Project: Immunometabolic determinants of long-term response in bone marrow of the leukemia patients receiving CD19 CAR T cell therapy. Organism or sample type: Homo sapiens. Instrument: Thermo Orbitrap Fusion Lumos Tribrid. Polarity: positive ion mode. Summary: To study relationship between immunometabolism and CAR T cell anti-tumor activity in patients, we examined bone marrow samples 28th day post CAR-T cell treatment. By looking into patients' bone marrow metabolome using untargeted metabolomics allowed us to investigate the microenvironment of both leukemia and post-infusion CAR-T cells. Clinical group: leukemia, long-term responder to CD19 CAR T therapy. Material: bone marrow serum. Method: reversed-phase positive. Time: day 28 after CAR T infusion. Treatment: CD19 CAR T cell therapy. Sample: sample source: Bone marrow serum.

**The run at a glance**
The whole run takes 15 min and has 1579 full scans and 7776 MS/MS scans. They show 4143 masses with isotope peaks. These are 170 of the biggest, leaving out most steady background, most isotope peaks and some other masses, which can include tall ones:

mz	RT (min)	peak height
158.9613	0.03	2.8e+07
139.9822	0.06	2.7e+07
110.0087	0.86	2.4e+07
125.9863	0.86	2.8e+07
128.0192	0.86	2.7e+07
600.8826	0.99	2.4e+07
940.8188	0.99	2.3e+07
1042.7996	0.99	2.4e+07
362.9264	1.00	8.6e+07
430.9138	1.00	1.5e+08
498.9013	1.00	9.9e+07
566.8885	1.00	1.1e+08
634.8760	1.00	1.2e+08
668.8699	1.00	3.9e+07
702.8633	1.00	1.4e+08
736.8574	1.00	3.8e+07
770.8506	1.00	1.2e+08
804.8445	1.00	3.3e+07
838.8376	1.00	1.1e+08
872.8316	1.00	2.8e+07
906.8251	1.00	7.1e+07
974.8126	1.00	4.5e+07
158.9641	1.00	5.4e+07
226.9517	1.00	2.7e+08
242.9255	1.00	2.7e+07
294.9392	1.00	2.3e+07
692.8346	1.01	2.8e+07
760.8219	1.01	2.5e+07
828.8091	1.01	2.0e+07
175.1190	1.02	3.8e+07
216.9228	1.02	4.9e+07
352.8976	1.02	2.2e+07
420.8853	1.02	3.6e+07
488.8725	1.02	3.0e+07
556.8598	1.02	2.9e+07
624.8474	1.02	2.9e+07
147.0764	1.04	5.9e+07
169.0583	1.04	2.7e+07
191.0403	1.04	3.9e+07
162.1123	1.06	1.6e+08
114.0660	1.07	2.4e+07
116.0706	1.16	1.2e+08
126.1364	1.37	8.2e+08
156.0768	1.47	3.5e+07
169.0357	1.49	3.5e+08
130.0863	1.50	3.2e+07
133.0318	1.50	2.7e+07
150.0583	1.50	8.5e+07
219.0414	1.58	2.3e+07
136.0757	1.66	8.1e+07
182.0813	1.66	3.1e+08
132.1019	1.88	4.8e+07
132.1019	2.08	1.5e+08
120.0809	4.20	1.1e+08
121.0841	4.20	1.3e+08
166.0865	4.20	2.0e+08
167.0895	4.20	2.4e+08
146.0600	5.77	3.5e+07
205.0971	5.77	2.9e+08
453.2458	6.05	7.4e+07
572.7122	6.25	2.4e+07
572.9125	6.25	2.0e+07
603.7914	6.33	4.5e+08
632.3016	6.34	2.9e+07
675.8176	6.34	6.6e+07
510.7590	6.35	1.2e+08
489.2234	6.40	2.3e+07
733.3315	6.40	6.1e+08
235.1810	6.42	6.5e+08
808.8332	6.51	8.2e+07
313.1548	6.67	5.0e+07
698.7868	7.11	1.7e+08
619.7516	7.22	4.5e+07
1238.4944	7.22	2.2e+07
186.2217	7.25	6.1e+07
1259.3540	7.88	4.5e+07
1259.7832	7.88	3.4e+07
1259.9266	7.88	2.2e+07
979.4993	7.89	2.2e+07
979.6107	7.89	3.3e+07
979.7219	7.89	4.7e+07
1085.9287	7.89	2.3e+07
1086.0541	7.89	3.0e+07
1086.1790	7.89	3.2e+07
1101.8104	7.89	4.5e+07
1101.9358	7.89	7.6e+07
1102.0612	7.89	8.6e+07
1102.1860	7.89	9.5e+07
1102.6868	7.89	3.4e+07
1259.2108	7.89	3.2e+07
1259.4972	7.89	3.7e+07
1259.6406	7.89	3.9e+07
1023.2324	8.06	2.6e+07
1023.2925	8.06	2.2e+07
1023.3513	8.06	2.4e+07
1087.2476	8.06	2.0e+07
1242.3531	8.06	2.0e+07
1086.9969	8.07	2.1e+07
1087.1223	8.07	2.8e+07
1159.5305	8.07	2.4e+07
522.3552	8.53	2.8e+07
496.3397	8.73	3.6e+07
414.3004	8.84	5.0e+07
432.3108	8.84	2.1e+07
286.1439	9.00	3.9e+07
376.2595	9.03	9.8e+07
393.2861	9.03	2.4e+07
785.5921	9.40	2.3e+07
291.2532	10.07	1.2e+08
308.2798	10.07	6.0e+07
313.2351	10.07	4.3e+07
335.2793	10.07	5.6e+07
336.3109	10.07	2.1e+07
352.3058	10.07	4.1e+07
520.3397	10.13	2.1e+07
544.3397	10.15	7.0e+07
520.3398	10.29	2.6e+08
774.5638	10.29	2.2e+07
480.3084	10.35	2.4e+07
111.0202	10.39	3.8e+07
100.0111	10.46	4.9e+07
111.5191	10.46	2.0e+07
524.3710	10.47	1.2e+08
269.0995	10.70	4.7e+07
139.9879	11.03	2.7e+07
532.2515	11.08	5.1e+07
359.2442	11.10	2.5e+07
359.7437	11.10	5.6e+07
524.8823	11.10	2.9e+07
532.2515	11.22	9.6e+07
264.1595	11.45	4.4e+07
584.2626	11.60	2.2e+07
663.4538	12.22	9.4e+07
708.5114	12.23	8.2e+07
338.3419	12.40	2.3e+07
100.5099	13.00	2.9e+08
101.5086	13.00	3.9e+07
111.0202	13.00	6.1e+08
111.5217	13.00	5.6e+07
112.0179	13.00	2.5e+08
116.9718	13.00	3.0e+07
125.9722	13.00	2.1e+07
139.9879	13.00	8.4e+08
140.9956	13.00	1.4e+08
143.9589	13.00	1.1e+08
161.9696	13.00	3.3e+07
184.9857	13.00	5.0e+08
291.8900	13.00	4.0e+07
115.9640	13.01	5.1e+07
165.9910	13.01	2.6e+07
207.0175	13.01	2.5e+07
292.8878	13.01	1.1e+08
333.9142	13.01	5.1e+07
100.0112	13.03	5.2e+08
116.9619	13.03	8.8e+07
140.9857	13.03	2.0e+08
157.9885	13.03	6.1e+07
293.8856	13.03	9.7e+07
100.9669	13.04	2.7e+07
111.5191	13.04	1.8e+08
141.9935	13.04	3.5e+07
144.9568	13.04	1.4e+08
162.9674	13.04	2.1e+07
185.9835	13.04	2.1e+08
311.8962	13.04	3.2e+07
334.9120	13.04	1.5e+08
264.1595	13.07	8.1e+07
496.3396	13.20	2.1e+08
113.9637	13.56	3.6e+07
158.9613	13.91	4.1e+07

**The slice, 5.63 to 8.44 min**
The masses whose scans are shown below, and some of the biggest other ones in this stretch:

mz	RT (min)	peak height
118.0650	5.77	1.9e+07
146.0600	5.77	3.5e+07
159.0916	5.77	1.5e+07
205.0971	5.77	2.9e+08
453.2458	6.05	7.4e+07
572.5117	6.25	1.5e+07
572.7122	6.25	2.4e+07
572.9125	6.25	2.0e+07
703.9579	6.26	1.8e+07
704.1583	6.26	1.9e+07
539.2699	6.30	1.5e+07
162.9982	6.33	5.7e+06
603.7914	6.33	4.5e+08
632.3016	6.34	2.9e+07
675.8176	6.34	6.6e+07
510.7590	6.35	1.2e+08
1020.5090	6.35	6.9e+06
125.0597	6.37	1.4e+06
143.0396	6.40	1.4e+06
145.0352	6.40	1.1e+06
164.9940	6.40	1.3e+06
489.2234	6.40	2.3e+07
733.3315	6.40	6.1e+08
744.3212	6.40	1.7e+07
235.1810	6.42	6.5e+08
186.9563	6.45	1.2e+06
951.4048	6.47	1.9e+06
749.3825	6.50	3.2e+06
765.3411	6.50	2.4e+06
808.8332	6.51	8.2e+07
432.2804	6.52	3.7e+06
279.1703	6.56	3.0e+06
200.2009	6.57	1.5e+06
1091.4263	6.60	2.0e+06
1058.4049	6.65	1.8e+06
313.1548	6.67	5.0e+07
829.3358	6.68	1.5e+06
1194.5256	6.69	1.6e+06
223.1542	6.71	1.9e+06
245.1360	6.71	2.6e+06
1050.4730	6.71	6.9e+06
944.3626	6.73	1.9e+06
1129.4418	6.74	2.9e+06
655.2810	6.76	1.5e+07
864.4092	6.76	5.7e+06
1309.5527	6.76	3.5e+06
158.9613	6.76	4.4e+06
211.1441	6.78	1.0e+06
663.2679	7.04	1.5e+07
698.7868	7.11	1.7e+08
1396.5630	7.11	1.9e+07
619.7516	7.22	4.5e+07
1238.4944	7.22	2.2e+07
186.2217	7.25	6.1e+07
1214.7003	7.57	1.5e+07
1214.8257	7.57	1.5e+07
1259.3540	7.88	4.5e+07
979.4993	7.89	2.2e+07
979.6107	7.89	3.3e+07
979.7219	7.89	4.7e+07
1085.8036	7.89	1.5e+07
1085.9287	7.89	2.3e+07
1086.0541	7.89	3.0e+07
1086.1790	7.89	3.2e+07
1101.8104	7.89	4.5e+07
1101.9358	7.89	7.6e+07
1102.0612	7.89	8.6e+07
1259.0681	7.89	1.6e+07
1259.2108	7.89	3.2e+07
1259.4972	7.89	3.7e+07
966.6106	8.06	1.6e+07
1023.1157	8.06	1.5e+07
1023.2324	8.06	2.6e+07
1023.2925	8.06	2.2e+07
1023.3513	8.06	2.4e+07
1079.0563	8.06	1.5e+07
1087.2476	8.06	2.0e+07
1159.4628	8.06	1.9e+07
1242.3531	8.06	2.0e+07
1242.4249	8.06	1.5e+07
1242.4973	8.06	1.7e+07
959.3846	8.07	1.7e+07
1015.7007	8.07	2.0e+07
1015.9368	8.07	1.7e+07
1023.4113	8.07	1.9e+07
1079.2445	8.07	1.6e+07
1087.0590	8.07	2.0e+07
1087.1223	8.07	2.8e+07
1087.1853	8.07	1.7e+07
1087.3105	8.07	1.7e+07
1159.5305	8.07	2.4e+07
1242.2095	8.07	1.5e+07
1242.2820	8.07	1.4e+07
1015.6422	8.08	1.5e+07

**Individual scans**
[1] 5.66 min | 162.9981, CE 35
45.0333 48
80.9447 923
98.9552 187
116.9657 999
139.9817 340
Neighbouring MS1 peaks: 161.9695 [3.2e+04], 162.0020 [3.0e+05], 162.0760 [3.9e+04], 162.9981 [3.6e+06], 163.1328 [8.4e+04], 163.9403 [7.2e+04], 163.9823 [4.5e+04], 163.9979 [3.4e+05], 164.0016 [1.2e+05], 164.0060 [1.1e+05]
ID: Reads as inorganic or metal-containing ion. (p = 0.80)

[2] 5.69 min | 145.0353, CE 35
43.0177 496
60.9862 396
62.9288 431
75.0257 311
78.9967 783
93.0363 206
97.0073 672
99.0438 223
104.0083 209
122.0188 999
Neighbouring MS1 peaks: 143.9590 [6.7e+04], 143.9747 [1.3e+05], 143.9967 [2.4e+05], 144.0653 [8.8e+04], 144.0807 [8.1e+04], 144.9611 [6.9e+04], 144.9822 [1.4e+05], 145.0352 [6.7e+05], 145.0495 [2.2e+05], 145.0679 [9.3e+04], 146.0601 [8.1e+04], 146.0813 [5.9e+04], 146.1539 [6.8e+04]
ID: Fragments with one fitting formula: 99.0438 C5H7O2+, 43.0177 C2H3O+. The spectrum may be mixed.

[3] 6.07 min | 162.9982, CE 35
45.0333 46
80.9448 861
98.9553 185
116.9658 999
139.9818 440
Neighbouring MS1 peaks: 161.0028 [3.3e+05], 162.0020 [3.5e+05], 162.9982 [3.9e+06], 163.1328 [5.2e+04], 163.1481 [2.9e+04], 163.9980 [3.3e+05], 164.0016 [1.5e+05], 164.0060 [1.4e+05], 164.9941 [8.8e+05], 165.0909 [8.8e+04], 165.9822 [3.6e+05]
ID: Reads as inorganic or metal-containing ion. (p = 0.80)

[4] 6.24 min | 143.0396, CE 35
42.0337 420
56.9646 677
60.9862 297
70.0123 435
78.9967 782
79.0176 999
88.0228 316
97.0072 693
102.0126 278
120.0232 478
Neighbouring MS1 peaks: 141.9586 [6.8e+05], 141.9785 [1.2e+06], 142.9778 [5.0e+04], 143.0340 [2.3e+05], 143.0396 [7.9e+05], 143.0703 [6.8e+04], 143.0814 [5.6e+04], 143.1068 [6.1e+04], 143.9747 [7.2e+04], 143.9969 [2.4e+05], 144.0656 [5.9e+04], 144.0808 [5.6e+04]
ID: Fragments with one fitting formula: 42.0337 C2H4N+.

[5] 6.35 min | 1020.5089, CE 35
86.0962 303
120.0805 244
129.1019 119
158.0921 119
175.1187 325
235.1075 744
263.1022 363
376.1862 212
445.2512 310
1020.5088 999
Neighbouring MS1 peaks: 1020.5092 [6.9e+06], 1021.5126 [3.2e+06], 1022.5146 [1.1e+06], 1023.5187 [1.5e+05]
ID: Fragments with one fitting formula: 158.0921 C6H12N3O2+, 129.1019 C6H13N2O+, 120.0805 C8H10N+, 86.0962 C5H12N+. Possible markers: 120.0805 (phenylalanine immonium), 86.0962 (leucine or isoleucine immonium).

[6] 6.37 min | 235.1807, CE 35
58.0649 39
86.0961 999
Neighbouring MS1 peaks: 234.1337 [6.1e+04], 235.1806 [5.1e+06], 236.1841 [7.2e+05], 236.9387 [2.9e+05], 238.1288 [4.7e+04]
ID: Likely formula C14H22N2O ([M+H]+, ion C14H23N2O+). (p = 0.99).
Fragment ions: 86.0961 C5H12N+

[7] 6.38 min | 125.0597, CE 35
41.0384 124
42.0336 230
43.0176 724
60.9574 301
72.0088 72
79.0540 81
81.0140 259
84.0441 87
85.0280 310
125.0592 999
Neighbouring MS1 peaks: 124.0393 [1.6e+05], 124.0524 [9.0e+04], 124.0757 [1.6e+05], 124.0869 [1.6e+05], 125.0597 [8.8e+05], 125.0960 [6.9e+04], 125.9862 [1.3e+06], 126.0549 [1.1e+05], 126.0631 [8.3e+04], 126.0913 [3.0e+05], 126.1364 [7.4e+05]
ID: [M+H]+ of C7H8O2; best candidate, uncertain: 2,6-dimethylpyran-4-one, Cc1cc(=O)cc(C)o1. (p = 0.61). Likely class: Pyrans.
Ranked candidates for C7H8O2 [M+H]+: 0.61 2,6-dimethylpyran-4-one, Cc1cc(=O)cc(C)o1 | 0.39 something else
Fragment ions: 41.0384 C3H5+ | 43.0176 C2H3O+ | 79.0540 C6H7+ | 85.0280 C4H5O2+ | 125.0592 precursor

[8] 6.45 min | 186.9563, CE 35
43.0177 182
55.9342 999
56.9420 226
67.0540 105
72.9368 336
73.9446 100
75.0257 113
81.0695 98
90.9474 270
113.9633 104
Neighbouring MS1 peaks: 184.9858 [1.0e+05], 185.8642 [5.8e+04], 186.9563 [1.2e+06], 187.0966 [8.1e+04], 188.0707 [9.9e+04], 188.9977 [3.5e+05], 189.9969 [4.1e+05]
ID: Reads as inorganic or metal-containing ion. (p = 0.80)

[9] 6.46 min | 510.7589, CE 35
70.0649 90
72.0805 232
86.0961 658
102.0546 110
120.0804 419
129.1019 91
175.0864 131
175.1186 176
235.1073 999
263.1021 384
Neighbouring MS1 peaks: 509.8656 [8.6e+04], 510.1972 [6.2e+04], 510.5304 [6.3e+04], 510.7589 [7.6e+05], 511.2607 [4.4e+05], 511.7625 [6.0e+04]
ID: Fragments with one fitting formula: 129.1019 C6H13N2O+, 120.0804 C8H10N+, 102.0546 C4H8NO2+, 86.0961 C5H12N+, 72.0805 C4H10N+, 70.0649 C4H8N+. Possible markers: 120.0804 (phenylalanine immonium), 86.0961 (leucine or isoleucine immonium).

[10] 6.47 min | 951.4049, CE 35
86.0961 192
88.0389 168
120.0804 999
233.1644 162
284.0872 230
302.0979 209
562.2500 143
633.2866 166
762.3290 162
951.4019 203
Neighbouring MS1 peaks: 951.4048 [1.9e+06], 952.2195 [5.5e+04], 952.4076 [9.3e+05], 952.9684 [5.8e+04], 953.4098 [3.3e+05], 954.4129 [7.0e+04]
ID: Fragments with one fitting formula: 120.0804 C8H10N+, 88.0389 C3H6NO2+, 86.0961 C5H12N+. Possible markers: 120.0804 (phenylalanine immonium), 86.0961 (leucine or isoleucine immonium).

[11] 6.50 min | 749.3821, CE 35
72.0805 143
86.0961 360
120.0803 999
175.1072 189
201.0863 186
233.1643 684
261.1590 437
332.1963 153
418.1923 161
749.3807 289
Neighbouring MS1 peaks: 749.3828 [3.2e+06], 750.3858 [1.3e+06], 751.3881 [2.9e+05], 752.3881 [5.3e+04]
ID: Likely formula C34H52N8O11 ([M+H]+, ion C34H53N8O11+). (p = 0.88). Likely class: Polypeptides.
Ranked candidates for C34H52N8O11 [M+H]+: 0.11 CC(C)CC(NC(=O)C(N)Cc1ccccc1)C(=O)NC(C)C(=O)NC(CCC(=O)O)C(=O)NCC(=O)NCC(=O)NCC(=O)NC(C(=O)O)C(C)C (in silico) | 0.89 something else
Fragment ions: 72.0805 C4H10N+ | 86.0961 C5H12N+ | 120.0803 C8H10N+ | 175.1072 C7H15N2O3+ | 201.0863 C8H13N2O4+ | 233.1643 C14H21N2O+ | 261.1590 C15H21N2O2+ | 332.1963 C18H26N3O3+ | 418.1923 C16H28N5O8+ | 749.3807 precursor

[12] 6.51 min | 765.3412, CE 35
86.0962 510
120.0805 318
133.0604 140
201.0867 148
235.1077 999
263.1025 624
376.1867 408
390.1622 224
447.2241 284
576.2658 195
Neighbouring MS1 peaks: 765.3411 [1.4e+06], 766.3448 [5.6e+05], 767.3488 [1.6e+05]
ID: Fragments with one fitting formula: 120.0805 C8H10N+, 86.0962 C5H12N+. Possible markers: 120.0805 (phenylalanine immonium), 86.0962 (leucine or isoleucine immonium).

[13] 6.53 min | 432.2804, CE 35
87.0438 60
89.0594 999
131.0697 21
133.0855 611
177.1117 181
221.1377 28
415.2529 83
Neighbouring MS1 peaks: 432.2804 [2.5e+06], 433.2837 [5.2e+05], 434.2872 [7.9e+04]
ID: [M+NH4]+ of C18H38O10; best candidate, uncertain: Nonaethylene glycol, OCCOCCOCCOCCOCCOCCOCCOCCOCCO. (p = 0.50). Likely class: Organooxygen compounds.
Ranked candidates for C18H38O10 [M+NH4]+: 0.50 Nonaethylene glycol, OCCOCCOCCOCCOCCOCCOCCOCCOCCO | 0.50 something else
Fragment ions: 87.0438 C4H7O2+ | 89.0594 C4H9O2+ | 133.0855 C6H13O3+ | 177.1117 C8H17O4+ | 415.2529 C18H39O10+

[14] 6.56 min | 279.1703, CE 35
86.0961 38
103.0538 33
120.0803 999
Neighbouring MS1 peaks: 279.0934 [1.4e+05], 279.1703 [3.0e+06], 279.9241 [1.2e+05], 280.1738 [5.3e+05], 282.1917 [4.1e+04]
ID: Tentatively H-Phe-Leu-OH, CC(C)CC(NC(=O)C(N)Cc1ccccc1)C(=O)O or a related isomer (C15H22N2O3, [M+H]+). (p = 0.54).
Fragment ions: 120.0803 C8H10N+

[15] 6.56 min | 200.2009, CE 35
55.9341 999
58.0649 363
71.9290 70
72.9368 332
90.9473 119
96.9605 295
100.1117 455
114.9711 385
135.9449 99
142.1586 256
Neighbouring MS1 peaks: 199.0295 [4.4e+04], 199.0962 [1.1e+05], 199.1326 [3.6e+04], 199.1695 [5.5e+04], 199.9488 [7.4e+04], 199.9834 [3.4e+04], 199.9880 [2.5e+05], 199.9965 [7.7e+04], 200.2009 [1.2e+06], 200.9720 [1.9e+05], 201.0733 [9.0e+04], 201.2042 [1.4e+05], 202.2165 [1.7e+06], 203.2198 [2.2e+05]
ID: Ion formula probably C12H26NO+. Much of the strong signal is not assigned to this ion.

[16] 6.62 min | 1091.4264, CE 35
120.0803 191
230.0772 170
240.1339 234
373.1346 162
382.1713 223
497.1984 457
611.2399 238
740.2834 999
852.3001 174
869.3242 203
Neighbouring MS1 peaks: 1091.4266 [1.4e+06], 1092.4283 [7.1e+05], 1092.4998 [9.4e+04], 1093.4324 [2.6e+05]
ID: Fragments with one fitting formula: 120.0803 C8H10N+. Possible markers: 120.0803 (phenylalanine immonium).

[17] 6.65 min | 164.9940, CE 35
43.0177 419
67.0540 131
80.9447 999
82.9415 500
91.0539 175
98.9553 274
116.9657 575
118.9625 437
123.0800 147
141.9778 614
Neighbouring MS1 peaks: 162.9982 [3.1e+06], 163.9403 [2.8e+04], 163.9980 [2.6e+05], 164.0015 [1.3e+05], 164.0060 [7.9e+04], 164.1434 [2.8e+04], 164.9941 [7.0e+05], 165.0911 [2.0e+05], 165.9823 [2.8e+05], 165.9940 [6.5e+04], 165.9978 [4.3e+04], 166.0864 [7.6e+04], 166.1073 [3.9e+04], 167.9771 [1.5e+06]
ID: Reads as inorganic or metal-containing ion. (p = 0.80)

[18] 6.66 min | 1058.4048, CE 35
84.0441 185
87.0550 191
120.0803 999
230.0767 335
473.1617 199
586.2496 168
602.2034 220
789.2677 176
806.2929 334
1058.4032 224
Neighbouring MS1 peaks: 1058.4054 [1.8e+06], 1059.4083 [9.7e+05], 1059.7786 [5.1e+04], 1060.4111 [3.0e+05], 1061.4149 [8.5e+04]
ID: Fragments with one fitting formula: 120.0803 C8H10N+, 87.0550 C3H7N2O+, 84.0441 C4H6NO+. Possible markers: 120.0803 (phenylalanine immonium), 84.0441 (glutamate or glutamine fragment).

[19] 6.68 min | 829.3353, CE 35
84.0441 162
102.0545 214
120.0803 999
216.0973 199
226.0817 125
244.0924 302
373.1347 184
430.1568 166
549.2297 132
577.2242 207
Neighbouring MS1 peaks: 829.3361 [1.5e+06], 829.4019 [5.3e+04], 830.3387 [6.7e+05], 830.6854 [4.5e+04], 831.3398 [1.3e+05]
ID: Fragments with one fitting formula: 120.0803 C8H10N+, 102.0545 C4H8NO2+, 84.0441 C4H6NO+. Possible markers: 120.0803 (phenylalanine immonium), 84.0441 (glutamate or glutamine fragment).

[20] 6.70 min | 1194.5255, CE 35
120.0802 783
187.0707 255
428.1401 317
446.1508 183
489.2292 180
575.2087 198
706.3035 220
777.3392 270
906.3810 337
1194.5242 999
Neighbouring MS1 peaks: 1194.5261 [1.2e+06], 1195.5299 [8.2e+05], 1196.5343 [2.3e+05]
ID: Fragments with one fitting formula: 120.0802 C8H10N+. Possible markers: 120.0802 (phenylalanine immonium).

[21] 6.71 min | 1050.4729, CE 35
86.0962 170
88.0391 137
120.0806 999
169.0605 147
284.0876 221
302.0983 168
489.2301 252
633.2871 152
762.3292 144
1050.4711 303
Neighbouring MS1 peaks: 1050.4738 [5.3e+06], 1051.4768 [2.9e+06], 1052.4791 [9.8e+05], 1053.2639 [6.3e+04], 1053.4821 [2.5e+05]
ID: Ion formula probably C45H68N11O18+. (p = 0.55).
Fragment ions: 86.0962 C5H12N+ | 88.0391 C3H6NO2+ | 120.0806 C8H10N+ | 169.0605 C7H9N2O3+ | 1050.4711 precursor

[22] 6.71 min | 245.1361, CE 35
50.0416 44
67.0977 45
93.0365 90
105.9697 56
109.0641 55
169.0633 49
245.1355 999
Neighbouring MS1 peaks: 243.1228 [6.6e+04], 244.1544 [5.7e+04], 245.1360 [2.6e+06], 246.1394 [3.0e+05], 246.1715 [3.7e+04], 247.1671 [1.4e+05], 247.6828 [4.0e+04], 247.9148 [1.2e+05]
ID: Composition C10H22NaO5+; not identified further. Another ion of the same compound would help confirm this.

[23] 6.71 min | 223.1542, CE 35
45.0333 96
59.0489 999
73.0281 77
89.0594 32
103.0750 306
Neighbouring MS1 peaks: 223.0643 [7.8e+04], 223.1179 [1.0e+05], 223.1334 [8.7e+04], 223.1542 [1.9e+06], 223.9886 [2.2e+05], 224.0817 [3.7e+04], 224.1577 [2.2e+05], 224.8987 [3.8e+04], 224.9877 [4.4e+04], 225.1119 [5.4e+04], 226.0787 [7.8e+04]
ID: [M+H]+ of C10H22O5, probably Tetraglyme, COCCOCCOCCOCCOC. (p = 0.77).
Ranked candidates for C10H22O5 [M+H]+: 0.77 Tetraglyme, COCCOCCOCCOCCOC | 0.23 something else
Fragment ions: 45.0333 C2H5O+ | 59.0489 C3H7O+ | 73.0281 C3H5O2+ | 103.0750 C5H11O2+ (*CCOCCOC)

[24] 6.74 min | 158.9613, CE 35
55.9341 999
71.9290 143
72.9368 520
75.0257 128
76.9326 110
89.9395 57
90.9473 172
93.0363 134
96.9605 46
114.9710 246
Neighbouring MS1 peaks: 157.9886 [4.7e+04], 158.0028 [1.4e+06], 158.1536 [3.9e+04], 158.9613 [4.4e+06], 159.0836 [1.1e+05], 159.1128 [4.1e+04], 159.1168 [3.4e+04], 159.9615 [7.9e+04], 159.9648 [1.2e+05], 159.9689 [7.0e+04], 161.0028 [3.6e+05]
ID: Reads as salt cluster ion. (p = 0.80)

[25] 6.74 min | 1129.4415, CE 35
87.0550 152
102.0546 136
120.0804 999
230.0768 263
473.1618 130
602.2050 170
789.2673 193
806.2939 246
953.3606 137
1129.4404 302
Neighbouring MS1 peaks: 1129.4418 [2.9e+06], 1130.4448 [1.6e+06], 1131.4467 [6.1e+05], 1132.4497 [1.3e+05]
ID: Fragments with one fitting formula: 120.0804 C8H10N+, 102.0546 C4H8NO2+, 87.0550 C3H7N2O+. Possible markers: 120.0804 (phenylalanine immonium).

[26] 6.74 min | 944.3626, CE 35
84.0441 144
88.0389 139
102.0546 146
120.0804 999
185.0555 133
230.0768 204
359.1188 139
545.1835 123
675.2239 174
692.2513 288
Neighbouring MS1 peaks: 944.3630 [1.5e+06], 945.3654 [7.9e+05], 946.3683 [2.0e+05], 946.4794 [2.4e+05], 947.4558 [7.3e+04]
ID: Fragments with one fitting formula: 120.0804 C8H10N+, 102.0546 C4H8NO2+, 88.0389 C3H6NO2+, 84.0441 C4H6NO+. Possible markers: 120.0804 (phenylalanine immonium).

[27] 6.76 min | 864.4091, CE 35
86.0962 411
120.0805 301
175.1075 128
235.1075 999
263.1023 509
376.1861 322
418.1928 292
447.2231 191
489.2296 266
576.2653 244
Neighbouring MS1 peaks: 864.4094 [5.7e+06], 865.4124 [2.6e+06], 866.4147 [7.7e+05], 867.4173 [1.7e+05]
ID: Likely formula C38H57N9O14 ([M+H]+, ion C38H58N9O14+). (p = 0.72).
Ranked candidates for C38H57N9O14 [M+H]+: 0.17 CC(C)CC(NC(=O)C(Cc1ccccc1)NC(=O)C(N)CC(=O)O)C(=O)NC(C)C(=O)NC(CCC(=O)O)C(=O)NCC(=O)NCC(=O)NCC(=O)NC(C(=O)O)C(C)C (in silico) | 0.83 something else
Fragment ions: 86.0962 C5H12N+ | 120.0805 C8H10N+ | 175.1075 C7H15N2O3+ | 235.1075 C12H15N2O3+ | 489.2296 C19H33N6O9+ | 576.2653 C27H38N5O9+

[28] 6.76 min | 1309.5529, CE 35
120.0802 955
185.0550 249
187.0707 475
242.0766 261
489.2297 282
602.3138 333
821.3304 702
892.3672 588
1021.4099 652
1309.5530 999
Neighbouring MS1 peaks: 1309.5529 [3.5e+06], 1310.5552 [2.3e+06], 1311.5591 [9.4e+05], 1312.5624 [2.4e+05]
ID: Fragments with one fitting formula: 120.0802 C8H10N+. Possible markers: 120.0802 (phenylalanine immonium).

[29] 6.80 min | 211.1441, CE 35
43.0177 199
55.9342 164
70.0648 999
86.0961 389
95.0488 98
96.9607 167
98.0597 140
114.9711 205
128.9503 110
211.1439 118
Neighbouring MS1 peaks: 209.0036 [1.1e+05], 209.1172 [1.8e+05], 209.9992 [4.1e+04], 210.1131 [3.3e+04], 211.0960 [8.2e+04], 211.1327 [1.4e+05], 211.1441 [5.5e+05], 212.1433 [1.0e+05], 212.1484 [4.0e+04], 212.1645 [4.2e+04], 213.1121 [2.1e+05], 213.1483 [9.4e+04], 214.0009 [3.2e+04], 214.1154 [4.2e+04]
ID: Likely Cyclo(proline-leucine), CC(C)CC1NC(=O)C2CCCN2C1=O or a close isomer (C11H18N2O2, [M+H]+). (p = 0.82). Likely class: Carboxylic acids and derivatives.
Fragment ions: 43.0177 C2H3O+ | 70.0648 C4H8N+ | 86.0961 C5H12N+ | 95.0488 C6H7O+ | 98.0597 C5H8NO+ | 211.1439 precursor

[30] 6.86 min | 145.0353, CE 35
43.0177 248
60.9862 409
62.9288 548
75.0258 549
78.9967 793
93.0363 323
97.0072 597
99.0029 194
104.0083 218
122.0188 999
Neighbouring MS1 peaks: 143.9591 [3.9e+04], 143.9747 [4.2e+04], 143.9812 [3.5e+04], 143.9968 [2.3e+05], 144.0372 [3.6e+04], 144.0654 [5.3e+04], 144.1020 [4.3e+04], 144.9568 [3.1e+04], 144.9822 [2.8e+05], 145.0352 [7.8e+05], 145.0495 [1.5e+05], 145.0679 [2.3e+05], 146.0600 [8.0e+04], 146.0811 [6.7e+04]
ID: Fragments with one fitting formula: 43.0177 C2H3O+.

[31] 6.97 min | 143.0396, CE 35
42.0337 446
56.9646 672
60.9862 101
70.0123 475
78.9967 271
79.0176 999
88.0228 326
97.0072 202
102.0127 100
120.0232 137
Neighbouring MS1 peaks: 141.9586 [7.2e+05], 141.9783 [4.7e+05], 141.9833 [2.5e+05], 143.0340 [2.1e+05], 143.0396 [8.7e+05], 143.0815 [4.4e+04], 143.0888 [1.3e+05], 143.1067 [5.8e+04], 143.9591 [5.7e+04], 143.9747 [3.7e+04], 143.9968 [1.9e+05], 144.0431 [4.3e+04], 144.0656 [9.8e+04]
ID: Fragments with one fitting formula: 42.0337 C2H4N+.

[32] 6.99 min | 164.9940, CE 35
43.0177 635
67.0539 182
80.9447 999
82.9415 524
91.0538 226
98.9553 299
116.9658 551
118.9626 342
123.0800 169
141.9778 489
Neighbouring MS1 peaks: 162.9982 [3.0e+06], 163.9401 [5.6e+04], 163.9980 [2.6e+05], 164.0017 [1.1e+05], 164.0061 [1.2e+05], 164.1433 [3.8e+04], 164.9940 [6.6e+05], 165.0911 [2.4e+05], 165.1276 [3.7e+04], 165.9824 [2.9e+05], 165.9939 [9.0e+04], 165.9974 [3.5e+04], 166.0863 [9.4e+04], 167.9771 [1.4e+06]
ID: Reads as inorganic or metal-containing ion. (p = 0.80)

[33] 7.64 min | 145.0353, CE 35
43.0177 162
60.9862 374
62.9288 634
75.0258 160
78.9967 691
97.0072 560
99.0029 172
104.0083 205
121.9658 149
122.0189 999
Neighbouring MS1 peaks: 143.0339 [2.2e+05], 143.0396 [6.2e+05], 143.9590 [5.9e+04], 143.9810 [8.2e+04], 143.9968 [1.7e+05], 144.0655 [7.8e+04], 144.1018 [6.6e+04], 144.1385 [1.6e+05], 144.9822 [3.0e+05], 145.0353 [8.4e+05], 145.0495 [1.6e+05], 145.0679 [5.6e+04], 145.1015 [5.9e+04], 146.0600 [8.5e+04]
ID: Fragments with one fitting formula: 43.0177 C2H3O+.

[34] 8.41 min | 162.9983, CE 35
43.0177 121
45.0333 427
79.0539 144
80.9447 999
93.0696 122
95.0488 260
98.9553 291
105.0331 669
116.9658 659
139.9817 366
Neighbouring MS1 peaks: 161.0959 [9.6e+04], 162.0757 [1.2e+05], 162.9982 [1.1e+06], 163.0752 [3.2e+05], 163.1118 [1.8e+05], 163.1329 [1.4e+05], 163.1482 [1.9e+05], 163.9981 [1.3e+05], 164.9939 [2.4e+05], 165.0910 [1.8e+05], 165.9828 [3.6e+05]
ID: Reads as inorganic or metal-containing ion. (p = 0.80)

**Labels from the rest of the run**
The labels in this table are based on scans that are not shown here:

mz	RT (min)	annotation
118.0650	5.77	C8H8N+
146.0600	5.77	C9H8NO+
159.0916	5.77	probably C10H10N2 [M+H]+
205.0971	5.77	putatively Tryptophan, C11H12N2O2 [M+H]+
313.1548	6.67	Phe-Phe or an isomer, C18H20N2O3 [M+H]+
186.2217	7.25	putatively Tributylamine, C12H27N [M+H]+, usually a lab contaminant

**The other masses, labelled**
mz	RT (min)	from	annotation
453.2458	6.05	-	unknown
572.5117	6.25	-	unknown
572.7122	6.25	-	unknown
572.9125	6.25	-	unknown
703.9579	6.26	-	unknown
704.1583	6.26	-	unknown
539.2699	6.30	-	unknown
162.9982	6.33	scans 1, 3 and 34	probably an inorganic or metal-containing ion
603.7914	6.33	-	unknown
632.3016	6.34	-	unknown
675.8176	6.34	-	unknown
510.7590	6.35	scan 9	unknown
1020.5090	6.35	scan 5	unknown
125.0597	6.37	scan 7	tentatively 2,6-dimethylpyran-4-one, C7H8O2 [M+H]+
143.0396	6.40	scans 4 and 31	unknown
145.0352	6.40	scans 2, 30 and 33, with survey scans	probably an isotope peak of 143.0396
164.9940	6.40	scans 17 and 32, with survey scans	probably an isotope peak of 162.9982
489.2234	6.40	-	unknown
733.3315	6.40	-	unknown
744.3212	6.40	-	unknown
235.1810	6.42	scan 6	probably C14H22N2O [M+H]+
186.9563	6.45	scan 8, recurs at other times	probably an inorganic or metal-containing ion (perhaps background, or a peak's tail)
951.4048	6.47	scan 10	unknown
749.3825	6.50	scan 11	probably C34H52N8O11 [M+H]+
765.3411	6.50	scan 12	unknown
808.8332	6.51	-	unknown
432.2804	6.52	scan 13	tentatively Nonaethylene glycol, C18H38O10 [M+NH4]+, usually a lab contaminant
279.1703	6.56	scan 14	tentatively H-Phe-Leu-OH or an isomer, C15H22N2O3 [M+H]+
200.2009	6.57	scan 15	tentatively C12H26NO+ (the spectrum may be mixed)
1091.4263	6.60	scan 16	unknown
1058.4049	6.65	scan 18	unknown
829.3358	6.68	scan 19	unknown
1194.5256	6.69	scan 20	unknown
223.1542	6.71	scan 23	likely Tetraglyme, C10H22O5 [M+H]+, usually a lab contaminant
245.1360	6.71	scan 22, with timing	probably [M+Na]+ of the molecule that gives 223.1542 (likely Tetraglyme), usually a lab contaminant
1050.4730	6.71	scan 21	tentatively C45H68N11O18+
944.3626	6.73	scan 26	unknown
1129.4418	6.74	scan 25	unknown
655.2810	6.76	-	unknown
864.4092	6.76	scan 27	probably C38H57N9O14 [M+H]+
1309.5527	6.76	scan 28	unknown
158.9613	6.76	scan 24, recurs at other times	probably a salt cluster ion (perhaps background, or a peak's tail)
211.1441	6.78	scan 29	likely Cyclo(proline-leucine) or an isomer, C11H18N2O2 [M+H]+
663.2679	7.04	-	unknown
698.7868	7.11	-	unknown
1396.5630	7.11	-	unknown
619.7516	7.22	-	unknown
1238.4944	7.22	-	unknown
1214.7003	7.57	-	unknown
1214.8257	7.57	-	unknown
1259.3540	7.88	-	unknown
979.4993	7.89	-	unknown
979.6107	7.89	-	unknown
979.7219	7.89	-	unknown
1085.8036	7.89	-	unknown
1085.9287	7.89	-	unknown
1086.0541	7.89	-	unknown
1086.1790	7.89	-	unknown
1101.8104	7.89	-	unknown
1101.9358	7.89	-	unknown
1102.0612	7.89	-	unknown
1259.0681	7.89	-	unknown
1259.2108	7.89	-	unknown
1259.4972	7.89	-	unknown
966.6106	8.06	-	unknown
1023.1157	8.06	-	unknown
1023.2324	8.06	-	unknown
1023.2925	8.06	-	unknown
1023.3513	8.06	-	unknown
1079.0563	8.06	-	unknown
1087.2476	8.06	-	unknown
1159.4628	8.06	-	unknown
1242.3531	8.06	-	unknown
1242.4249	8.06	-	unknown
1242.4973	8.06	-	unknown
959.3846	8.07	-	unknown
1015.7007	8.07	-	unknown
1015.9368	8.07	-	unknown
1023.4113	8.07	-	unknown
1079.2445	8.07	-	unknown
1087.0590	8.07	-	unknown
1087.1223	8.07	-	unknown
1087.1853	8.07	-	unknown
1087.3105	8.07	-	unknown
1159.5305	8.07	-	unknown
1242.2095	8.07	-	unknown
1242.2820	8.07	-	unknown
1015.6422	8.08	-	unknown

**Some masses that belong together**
- At 6.71 min, 2 masses probably come from one molecule, likely Tetraglyme (C10H22O5), usually a lab contaminant: 223.1542 [M+H]+ and 245.1360 [M+Na]+.